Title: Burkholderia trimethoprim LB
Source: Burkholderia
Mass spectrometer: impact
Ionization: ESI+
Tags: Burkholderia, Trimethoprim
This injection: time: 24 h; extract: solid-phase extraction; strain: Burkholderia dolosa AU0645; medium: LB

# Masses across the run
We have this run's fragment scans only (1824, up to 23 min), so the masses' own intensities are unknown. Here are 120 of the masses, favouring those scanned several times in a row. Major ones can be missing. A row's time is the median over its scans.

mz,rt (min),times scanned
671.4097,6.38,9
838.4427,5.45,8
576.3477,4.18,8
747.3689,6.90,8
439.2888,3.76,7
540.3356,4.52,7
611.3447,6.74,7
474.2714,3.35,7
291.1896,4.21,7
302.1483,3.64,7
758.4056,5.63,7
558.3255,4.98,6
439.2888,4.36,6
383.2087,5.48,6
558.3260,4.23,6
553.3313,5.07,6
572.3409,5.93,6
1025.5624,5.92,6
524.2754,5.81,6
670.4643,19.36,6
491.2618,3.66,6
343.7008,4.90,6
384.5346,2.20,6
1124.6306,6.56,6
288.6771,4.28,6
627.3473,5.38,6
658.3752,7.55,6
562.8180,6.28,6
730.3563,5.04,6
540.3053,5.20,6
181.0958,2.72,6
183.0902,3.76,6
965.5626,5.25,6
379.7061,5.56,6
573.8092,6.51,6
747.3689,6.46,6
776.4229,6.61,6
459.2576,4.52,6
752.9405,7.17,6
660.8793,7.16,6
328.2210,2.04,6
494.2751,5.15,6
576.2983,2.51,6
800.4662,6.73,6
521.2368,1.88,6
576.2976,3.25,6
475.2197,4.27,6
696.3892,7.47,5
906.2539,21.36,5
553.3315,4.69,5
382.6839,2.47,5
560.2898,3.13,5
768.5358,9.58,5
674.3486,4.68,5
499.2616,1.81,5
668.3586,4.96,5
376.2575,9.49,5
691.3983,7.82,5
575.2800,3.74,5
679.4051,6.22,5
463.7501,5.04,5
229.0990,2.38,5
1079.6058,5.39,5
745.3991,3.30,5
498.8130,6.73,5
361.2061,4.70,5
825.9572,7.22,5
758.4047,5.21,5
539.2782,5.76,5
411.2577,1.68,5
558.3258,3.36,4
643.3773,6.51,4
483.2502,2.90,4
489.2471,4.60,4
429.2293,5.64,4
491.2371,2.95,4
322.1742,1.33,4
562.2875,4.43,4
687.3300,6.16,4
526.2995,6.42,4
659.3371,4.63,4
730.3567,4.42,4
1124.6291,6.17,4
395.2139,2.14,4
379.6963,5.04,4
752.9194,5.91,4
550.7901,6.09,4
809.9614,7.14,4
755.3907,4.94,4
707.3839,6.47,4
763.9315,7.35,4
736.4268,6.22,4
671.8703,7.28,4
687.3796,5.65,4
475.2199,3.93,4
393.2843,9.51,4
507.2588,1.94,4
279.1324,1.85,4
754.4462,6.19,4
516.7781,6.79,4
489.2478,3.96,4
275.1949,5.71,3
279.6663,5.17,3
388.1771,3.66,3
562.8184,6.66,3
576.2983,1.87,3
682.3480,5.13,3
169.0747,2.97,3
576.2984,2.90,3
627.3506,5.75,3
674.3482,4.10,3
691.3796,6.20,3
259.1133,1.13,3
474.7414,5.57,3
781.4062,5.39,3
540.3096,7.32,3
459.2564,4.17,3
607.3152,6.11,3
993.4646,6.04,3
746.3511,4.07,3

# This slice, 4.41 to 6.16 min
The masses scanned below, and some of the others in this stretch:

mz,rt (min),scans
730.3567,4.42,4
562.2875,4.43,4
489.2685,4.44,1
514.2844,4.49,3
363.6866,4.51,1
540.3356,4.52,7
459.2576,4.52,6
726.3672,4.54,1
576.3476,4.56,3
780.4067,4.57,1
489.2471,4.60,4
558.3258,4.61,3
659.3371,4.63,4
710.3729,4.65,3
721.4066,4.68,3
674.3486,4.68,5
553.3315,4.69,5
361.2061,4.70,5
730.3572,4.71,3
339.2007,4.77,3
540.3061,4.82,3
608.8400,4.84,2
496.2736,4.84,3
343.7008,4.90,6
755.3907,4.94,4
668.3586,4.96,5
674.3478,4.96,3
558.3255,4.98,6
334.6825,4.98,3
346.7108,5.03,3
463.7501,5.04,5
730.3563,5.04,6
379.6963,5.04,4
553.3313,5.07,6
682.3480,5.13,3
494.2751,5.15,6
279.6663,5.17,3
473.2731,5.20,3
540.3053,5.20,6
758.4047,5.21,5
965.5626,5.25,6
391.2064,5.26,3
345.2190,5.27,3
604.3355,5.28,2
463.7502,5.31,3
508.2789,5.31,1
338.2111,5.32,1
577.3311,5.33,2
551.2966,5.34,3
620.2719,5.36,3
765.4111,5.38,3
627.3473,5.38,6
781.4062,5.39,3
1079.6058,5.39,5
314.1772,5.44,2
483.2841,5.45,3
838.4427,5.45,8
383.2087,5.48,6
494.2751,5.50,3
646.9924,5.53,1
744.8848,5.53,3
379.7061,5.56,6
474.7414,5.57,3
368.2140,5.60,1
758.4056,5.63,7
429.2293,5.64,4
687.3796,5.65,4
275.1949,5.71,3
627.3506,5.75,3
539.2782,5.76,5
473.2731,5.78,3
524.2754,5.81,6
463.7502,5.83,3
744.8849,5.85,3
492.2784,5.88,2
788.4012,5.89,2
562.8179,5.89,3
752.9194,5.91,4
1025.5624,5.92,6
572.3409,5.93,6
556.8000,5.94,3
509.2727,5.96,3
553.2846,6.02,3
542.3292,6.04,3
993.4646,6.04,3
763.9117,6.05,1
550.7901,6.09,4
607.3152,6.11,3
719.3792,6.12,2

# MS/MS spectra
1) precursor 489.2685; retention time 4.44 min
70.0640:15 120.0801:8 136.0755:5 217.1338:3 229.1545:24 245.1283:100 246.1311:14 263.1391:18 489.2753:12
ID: Assigned product ions: 263.1391 C14H19N2O3+, 245.1283 C14H17N2O2+, 229.1545 C11H21N2O3+, 70.0640 C4H8N+. [M+H]+ of C25H36N4O6; a weak lead is CC(C)CC(N)C(=O)N1CCCC1C(=O)NC(Cc1ccc(O)cc1)C(=O)N1CCCC1C(=O)O or something close to it. (p = 0.51).
Candidates for C25H36N4O6 [M+H]+, with the chance of each:
- CC(C)CC(N)C(=O)N1CCCC1C(=O)NC(Cc1ccc(O)cc1)C(=O)N1CCCC1C(=O)O (20%)
- CCC(C)C(N)C(=O)N1CCCC1C(=O)NC(Cc1ccc(O)cc1)C(=O)N1CCCC1C(=O)O (in silico) (3%)
- none of these (77%)

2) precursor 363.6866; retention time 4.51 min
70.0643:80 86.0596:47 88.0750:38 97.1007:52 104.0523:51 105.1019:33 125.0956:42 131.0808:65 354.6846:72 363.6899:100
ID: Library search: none. No formula scored well. Fragments with one fitting formula: 131.0808 C5H11N2O2+, 125.0956 C8H13O+, 97.1007 C7H13+, 86.0596 C4H8NO+, 70.0643 C4H8N+.

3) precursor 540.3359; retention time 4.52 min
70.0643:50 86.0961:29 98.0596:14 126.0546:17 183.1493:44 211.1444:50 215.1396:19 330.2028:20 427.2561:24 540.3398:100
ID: Peaks explained: 427.2561 C25H35N2O4+, 183.1493 C10H19N2O+, 86.0961 C5H12N+, 70.0643 C4H8N+. The ion is C26H46N5O7+. (p = 0.99)

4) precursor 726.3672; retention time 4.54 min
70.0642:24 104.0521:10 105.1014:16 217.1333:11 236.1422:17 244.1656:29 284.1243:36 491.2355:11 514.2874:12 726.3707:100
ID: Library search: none. No formula scored well. Fragments with one fitting formula: 105.1014 C4H13N2O+, 70.0642 C4H8N+.

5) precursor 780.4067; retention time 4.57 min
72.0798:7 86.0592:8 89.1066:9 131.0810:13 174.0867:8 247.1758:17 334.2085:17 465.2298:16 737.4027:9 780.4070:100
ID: Fragment formulas: 737.4027 C30H57N8O13+, 247.1758 C10H23N4O3+, 174.0867 C6H12N3O3+, 131.0810 C5H11N2O2+, 89.1066 C4H13N2+, 86.0592 C4H8NO+. Ion C31H58N9O14+, likely [M+H]+ of C31H57N9O14; structure open. (p = 0.74)

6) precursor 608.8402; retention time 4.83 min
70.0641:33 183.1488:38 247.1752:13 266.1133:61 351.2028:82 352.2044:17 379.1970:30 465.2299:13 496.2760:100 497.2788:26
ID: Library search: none. No formula scored well. Fragments with one fitting formula: 70.0641 C4H8N+.

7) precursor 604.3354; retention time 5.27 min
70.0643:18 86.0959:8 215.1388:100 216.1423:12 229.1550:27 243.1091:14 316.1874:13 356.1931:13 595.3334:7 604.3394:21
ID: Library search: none. No formula scored well. Fragments with one fitting formula: 86.0959 C5H12N+, 70.0643 C4H8N+.

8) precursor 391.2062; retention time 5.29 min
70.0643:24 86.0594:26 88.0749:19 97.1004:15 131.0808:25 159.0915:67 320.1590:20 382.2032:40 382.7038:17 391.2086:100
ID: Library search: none. No formula scored well. Fragments with one fitting formula: 131.0808 C5H11N2O2+, 97.1004 C7H13+, 88.0749 C4H10NO+, 86.0594 C4H8NO+, 70.0643 C4H8N+.

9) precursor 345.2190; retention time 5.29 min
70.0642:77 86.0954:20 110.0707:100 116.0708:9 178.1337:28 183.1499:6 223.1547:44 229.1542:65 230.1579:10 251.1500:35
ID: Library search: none. No formula scored well. Fragments with one fitting formula: 116.0708 C5H10NO2+, 110.0707 C5H8N3+, 86.0954 C5H12N+, 70.0642 C4H8N+.

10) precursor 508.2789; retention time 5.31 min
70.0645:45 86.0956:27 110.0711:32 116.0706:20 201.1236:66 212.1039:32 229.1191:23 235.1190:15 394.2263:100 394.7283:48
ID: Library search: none. No formula scored well. Fragments with one fitting formula: 116.0706 C5H10NO2+, 86.0956 C5H12N+, 70.0645 C4H8N+.

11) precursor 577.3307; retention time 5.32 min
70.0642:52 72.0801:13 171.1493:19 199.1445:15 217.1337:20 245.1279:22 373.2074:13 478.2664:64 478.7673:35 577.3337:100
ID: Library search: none. No formula scored well. Fragments with one fitting formula: 171.1493 C9H19N2O+, 72.0801 C4H10N+, 70.0642 C4H8N+.

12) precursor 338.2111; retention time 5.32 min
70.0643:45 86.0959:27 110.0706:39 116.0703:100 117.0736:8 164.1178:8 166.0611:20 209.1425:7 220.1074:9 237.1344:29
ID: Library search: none. No formula scored well. Fragments with one fitting formula: 116.0703 C5H10NO2+, 110.0706 C5H8N3+, 86.0959 C5H12N+, 70.0643 C4H8N+.

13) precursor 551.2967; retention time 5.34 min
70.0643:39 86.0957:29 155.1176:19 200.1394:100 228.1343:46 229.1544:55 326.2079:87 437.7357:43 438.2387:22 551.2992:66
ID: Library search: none. No formula scored well. Fragments with one fitting formula: 155.1176 C8H15N2O+, 86.0957 C5H12N+, 70.0643 C4H8N+.

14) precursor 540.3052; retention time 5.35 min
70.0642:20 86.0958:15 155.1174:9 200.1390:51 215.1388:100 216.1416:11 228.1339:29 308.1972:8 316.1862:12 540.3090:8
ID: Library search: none. No formula scored well. Fragments with one fitting formula: 155.1174 C8H15N2O+, 86.0958 C5H12N+, 70.0642 C4H8N+.

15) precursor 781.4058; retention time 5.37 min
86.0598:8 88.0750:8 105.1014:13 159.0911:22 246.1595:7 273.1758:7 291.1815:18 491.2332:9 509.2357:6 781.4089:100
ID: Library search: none. No formula scored well. Fragments with one fitting formula: 159.0911 C10H11N2+, 105.1014 C4H13N2O+, 88.0750 C4H10NO+, 86.0598 C4H8NO+.

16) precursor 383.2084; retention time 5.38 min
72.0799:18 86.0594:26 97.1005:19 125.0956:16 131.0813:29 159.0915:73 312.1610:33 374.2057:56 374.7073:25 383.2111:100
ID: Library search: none. No formula scored well. Fragments with one fitting formula: 125.0956 C8H13O+, 97.1005 C7H13+, 86.0594 C4H8NO+, 72.0799 C4H10N+.

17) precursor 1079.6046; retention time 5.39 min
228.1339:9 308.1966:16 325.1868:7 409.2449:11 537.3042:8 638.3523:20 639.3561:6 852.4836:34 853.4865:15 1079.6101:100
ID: [M+H]+ of C49H82N12O15; a weak lead is CCC(C)C(NC(=O)C(N)CC(N)=O)C(=O)N1CCCC1C(=O)N1CCCC1C(=O)NC(CC(C)C)C(=O)NC(C(=O)NC(CCC(N)=O)C(=O)NC(C(=O)N1CCCC1C(=O)NC(C(=O)O)C(C)C)C(C)O)C(C)O or something close to it. (p = 0.51). Likely class: Polypeptides.
Candidates for C49H82N12O15 [M+H]+, with the chance of each:
- CCC(C)C(NC(=O)C(N)CC(N)=O)C(=O)N1CCCC1C(=O)N1CCCC1C(=O)NC(CC(C)C)C(=O)NC(C(=O)NC(CCC(N)=O)C(=O)NC(C(=O)N1CCCC1C(=O)NC(C(=O)O)C(C)C)C(C)O)C(C)O (23%)
- none of these (77%)

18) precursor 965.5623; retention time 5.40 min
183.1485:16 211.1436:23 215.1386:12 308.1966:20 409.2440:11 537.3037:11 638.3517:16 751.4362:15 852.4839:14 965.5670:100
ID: Fragments: 852.4839 C44H66N7O10+, 215.1386 C10H19N2O3+, 211.1436 C11H19N2O2+, 183.1485 C10H19N2O+. [M+H]+ of C45H76N10O13; a weak lead is CCC(C)C(N)C(=O)N1CCCC1C(=O)N1CCCC1C(=O)NC(CC(C)C)C(=O)NC(C(=O)NC(CCC(N)=O)C(=O)NC(C(=O)N1CCCC1C(=O)NC(C(=O)O)C(C)C)C(C)O)C(C)O or something close to it. (p = 0.52) Likely class: Polypeptides.

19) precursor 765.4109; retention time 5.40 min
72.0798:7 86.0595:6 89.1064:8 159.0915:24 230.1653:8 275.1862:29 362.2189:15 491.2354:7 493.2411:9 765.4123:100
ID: Assigned product ions: 493.2411 C26H37O9+, 275.1862 C15H23N4O+, 159.0915 C10H11N2+, 89.1064 C4H13N2+. Ion formula probably C35H57N8O11+. (p = 0.50)

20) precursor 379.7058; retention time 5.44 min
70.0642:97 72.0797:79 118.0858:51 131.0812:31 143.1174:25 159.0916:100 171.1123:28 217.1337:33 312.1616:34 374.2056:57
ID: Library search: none. No formula scored well. Fragments with one fitting formula: 143.1174 C7H15N2O+, 118.0858 C5H12NO2+, 72.0797 C4H10N+, 70.0642 C4H8N+.

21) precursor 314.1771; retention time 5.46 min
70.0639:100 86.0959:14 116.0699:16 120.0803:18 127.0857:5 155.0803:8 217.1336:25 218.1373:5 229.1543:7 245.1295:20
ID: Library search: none. Tentative formulas, best first: C16H28NO3S+ 0.22. Fragments with one fitting formula: 116.0699 C5H10NO2+, 86.0959 C5H12N+, 70.0639 C4H8N+.

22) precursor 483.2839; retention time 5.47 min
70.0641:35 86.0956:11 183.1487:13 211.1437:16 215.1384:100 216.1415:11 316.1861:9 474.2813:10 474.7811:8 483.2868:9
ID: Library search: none. No formula scored well. Fragments with one fitting formula: 86.0956 C5H12N+, 70.0641 C4H8N+.

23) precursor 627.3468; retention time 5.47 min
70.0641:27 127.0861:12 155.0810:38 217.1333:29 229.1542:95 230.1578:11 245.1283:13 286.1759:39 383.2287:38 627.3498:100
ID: Likely Isoleucine, L-prolyl-phenylalanyl-prolylglycyl-prolyl-, CCC(C)C(NC(=O)C1CCCN1C(=O)CNC(=O)C1CCCN1C(=O)C(Cc1ccccc1)NC(=O)C1CCCN1)C(=O)O or a close isomer (C32H46N6O7, [M+H]+). (p = 0.71) Likely class: Polypeptides.

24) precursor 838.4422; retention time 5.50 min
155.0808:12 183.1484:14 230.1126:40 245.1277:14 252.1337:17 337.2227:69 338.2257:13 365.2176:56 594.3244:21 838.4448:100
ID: Assigned product ions: 337.2227 C17H29N4O3+, 252.1337 C12H18N3O3+, 245.1277 C14H17N2O2+, 183.1484 C10H19N2O+. [M+H]+ of C41H59N9O10; a weak lead is CCC(C)C(NC(=O)C1CCCN1C(=O)CNC(=O)C1CCCN1C(=O)C(Cc1ccccc1)NC(=O)C1CCCN1)C(=O)N1CCCC1C(=O)NC(CC(N)=O)C(=O)O or something close to it. (p = 0.51) Likely class: Peptidomimetics.

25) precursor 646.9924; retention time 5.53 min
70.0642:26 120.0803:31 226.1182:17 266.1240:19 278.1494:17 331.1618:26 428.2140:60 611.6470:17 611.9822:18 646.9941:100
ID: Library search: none. No formula scored well. Fragments with one fitting formula: 70.0642 C4H8N+.

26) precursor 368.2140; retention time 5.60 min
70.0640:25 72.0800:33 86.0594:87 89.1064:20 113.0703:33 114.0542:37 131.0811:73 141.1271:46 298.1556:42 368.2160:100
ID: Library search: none. No formula scored well. Fragments with one fitting formula: 141.1271 C9H17O+, 131.0811 C5H11N2O2+, 114.0542 C5H8NO2+, 113.0703 C5H9N2O+, 86.0594 C4H8NO+.

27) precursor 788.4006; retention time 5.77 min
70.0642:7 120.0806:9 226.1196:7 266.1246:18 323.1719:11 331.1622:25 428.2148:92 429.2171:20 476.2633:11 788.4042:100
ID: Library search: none. No formula scored well. Fragments with one fitting formula: 70.0642 C4H8N+.

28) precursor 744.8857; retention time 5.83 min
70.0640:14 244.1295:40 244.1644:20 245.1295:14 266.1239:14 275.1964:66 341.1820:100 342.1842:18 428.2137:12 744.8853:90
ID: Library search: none. No formula scored well. Fragments with one fitting formula: 70.0640 C4H8N+.

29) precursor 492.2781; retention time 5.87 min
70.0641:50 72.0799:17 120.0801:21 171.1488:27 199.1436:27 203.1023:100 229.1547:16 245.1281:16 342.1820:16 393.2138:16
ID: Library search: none. No formula scored well. Fragments with one fitting formula: 171.1488 C9H19N2O+, 72.0799 C4H10N+, 70.0641 C4H8N+.

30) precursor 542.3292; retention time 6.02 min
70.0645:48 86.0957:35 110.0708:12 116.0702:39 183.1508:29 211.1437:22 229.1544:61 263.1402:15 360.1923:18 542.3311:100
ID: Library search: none. No formula scored well. Fragments with one fitting formula: 116.0702 C5H10NO2+, 86.0957 C5H12N+, 70.0645 C4H8N+.

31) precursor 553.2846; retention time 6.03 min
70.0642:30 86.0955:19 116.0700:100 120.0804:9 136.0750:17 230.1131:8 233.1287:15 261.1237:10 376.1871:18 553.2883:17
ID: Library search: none. No formula scored well. Fragments with one fitting formula: 116.0700 C5H10NO2+, 86.0955 C5H12N+, 70.0642 C4H8N+.

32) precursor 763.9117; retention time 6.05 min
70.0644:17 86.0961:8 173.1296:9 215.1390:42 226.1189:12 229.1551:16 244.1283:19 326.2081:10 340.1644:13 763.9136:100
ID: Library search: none. No formula scored well. Fragments with one fitting formula: 86.0961 C5H12N+, 70.0644 C4H8N+.

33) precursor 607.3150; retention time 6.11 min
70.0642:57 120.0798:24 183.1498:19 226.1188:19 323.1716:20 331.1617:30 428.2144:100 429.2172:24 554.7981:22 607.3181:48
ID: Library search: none. No formula scored well. Fragments with one fitting formula: 70.0642 C4H8N+.

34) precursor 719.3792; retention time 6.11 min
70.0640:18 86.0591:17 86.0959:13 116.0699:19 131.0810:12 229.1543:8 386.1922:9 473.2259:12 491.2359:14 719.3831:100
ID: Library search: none. No formula scored well. Fragments with one fitting formula: 131.0810 C5H11N2O2+, 116.0699 C5H10NO2+, 86.0959 C5H12N+, 86.0591 C4H8NO+, 70.0640 C4H8N+.

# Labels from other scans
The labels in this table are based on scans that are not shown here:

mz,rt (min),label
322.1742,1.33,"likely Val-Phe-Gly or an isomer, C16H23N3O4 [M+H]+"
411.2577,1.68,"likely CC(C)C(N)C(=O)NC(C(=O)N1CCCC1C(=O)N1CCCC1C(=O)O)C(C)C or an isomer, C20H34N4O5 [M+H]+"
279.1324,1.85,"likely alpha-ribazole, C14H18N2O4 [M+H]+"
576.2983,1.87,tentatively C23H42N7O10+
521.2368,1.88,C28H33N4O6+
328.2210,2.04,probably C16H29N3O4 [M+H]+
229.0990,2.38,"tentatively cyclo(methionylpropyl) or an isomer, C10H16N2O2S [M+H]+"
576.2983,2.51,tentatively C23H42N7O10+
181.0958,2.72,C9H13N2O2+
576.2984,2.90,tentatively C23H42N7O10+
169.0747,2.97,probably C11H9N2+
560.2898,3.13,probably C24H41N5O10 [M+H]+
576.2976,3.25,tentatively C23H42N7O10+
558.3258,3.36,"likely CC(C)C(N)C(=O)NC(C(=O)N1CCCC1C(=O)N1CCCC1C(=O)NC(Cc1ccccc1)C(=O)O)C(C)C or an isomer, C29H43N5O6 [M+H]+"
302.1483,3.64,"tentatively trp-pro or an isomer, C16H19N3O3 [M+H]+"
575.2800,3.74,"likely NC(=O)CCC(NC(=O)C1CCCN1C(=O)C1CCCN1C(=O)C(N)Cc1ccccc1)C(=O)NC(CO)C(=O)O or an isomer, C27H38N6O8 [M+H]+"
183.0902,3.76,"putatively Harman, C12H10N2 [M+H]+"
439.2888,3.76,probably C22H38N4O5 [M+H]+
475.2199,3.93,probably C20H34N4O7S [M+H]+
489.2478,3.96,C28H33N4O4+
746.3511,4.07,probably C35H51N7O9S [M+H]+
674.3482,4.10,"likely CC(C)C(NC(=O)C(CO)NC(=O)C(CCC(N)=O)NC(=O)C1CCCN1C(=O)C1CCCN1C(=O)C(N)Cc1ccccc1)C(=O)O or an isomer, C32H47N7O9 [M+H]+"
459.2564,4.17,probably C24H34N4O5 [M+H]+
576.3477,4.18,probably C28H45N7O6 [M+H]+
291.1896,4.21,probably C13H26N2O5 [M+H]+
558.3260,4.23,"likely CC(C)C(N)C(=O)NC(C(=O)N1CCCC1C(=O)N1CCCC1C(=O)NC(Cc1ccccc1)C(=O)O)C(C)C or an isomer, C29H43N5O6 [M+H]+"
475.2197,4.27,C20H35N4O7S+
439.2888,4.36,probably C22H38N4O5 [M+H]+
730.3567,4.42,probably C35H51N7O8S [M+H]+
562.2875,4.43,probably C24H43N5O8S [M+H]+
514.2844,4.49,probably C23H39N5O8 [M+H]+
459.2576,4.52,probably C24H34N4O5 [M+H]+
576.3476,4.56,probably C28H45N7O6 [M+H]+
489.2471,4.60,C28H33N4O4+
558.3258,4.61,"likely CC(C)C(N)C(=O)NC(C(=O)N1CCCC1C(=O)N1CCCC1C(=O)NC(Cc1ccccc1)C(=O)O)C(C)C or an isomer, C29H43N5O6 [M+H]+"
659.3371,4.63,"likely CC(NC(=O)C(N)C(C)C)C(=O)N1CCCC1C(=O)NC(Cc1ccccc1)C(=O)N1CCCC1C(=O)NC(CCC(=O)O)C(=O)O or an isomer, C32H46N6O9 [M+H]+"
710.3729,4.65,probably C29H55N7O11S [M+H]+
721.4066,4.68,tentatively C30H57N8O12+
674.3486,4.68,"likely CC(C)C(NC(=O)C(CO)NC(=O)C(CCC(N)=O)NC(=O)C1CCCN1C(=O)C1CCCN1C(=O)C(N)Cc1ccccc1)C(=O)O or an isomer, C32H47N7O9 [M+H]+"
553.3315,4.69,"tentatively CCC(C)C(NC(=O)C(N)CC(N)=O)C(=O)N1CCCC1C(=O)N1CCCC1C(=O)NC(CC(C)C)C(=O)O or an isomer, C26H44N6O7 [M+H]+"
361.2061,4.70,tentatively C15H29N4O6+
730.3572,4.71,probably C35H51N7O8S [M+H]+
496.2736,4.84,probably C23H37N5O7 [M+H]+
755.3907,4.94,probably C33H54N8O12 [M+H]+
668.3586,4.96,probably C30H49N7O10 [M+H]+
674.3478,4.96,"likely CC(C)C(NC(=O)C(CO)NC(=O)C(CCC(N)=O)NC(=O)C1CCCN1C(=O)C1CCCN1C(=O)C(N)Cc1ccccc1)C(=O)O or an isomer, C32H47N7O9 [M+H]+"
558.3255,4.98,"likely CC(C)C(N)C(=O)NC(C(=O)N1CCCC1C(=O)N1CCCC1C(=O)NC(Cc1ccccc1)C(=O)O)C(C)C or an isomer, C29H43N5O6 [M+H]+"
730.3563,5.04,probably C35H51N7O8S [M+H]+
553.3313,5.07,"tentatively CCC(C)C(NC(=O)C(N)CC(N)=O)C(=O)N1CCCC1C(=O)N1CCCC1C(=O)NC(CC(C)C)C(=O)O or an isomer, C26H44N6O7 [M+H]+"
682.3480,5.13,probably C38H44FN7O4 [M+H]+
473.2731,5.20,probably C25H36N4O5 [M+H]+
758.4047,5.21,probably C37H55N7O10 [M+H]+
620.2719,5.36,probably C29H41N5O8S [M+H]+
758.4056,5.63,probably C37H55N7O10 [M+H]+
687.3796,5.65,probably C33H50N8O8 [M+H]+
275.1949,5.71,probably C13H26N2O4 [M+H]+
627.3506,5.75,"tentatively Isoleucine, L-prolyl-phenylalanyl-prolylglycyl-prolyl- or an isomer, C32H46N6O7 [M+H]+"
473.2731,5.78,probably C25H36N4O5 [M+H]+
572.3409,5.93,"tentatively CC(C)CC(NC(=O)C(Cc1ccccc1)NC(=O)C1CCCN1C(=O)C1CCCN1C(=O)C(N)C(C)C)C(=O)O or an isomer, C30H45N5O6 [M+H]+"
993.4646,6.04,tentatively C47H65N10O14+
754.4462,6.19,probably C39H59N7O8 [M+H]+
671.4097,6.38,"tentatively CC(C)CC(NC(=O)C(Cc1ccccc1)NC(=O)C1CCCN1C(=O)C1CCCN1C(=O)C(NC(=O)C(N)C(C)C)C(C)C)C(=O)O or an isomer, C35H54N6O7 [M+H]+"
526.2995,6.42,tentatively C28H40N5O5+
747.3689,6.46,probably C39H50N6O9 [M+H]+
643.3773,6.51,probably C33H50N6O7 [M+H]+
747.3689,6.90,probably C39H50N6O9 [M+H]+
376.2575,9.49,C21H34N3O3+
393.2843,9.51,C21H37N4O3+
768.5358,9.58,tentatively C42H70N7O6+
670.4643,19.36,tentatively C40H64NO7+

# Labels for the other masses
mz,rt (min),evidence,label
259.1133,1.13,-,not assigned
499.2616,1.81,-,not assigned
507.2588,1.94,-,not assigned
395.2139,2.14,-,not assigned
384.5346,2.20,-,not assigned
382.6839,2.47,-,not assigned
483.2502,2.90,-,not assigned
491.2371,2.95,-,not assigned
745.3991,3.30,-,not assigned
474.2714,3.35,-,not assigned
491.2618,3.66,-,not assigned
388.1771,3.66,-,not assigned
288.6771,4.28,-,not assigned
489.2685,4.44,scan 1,"tentatively CC(C)CC(N)C(=O)N1CCCC1C(=O)NC(Cc1ccc(O)cc1)C(=O)N1CCCC1C(=O)O or an isomer, C25H36N4O6 [M+H]+"
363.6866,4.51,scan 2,not assigned
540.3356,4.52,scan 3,C26H46N5O7+
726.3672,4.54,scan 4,not assigned
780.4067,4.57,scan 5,probably C31H57N9O14 [M+H]+
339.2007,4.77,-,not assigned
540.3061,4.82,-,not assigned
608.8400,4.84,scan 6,not assigned
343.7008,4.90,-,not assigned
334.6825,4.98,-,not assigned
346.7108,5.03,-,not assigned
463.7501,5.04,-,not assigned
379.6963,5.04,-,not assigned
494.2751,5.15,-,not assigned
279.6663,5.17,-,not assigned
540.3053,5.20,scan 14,not assigned
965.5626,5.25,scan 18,"tentatively CCC(C)C(N)C(=O)N1CCCC1C(=O)N1CCCC1C(=O)NC(CC(C)C)C(=O)NC(C(=O)NC(CCC(N)=O)C(=O)NC(C(=O)N1CCCC1C(=O)NC(C(=O)O)C(C)C)C(C)O)C(C)O or an isomer, C45H76N10O13 [M+H]+"
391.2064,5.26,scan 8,not assigned
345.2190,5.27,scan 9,not assigned
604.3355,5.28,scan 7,not assigned
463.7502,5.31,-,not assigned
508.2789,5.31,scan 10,not assigned
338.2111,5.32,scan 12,not assigned
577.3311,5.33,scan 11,not assigned
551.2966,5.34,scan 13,not assigned
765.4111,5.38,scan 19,tentatively C35H57N8O11+
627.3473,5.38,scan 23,"likely Isoleucine, L-prolyl-phenylalanyl-prolylglycyl-prolyl- or an isomer, C32H46N6O7 [M+H]+"
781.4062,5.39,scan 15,not assigned
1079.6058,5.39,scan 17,"tentatively CCC(C)C(NC(=O)C(N)CC(N)=O)C(=O)N1CCCC1C(=O)N1CCCC1C(=O)NC(CC(C)C)C(=O)NC(C(=O)NC(CCC(N)=O)C(=O)NC(C(=O)N1CCCC1C(=O)NC(C(=O)O)C(C)C)C(C)O)C(C)O or an isomer, C49H82N12O15 [M+H]+"
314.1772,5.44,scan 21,not assigned
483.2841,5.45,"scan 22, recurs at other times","not assigned (perhaps background, or a peak's tail)"
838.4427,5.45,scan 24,"tentatively CCC(C)C(NC(=O)C1CCCN1C(=O)CNC(=O)C1CCCN1C(=O)C(Cc1ccccc1)NC(=O)C1CCCN1)C(=O)N1CCCC1C(=O)NC(CC(N)=O)C(=O)O or an isomer, C41H59N9O10 [M+H]+"
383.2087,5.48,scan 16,not assigned
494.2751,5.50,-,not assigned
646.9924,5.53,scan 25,not assigned
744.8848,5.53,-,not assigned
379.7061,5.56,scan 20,not assigned
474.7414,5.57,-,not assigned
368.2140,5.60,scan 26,not assigned
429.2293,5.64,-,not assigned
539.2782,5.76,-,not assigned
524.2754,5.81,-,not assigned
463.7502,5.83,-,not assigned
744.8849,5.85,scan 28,not assigned
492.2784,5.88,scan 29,not assigned
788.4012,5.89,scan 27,not assigned
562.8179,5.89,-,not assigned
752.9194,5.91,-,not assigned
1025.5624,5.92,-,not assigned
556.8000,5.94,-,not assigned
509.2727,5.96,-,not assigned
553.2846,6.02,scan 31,not assigned
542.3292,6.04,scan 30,not assigned
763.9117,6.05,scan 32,not assigned
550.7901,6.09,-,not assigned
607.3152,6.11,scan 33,not assigned
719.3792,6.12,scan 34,not assigned
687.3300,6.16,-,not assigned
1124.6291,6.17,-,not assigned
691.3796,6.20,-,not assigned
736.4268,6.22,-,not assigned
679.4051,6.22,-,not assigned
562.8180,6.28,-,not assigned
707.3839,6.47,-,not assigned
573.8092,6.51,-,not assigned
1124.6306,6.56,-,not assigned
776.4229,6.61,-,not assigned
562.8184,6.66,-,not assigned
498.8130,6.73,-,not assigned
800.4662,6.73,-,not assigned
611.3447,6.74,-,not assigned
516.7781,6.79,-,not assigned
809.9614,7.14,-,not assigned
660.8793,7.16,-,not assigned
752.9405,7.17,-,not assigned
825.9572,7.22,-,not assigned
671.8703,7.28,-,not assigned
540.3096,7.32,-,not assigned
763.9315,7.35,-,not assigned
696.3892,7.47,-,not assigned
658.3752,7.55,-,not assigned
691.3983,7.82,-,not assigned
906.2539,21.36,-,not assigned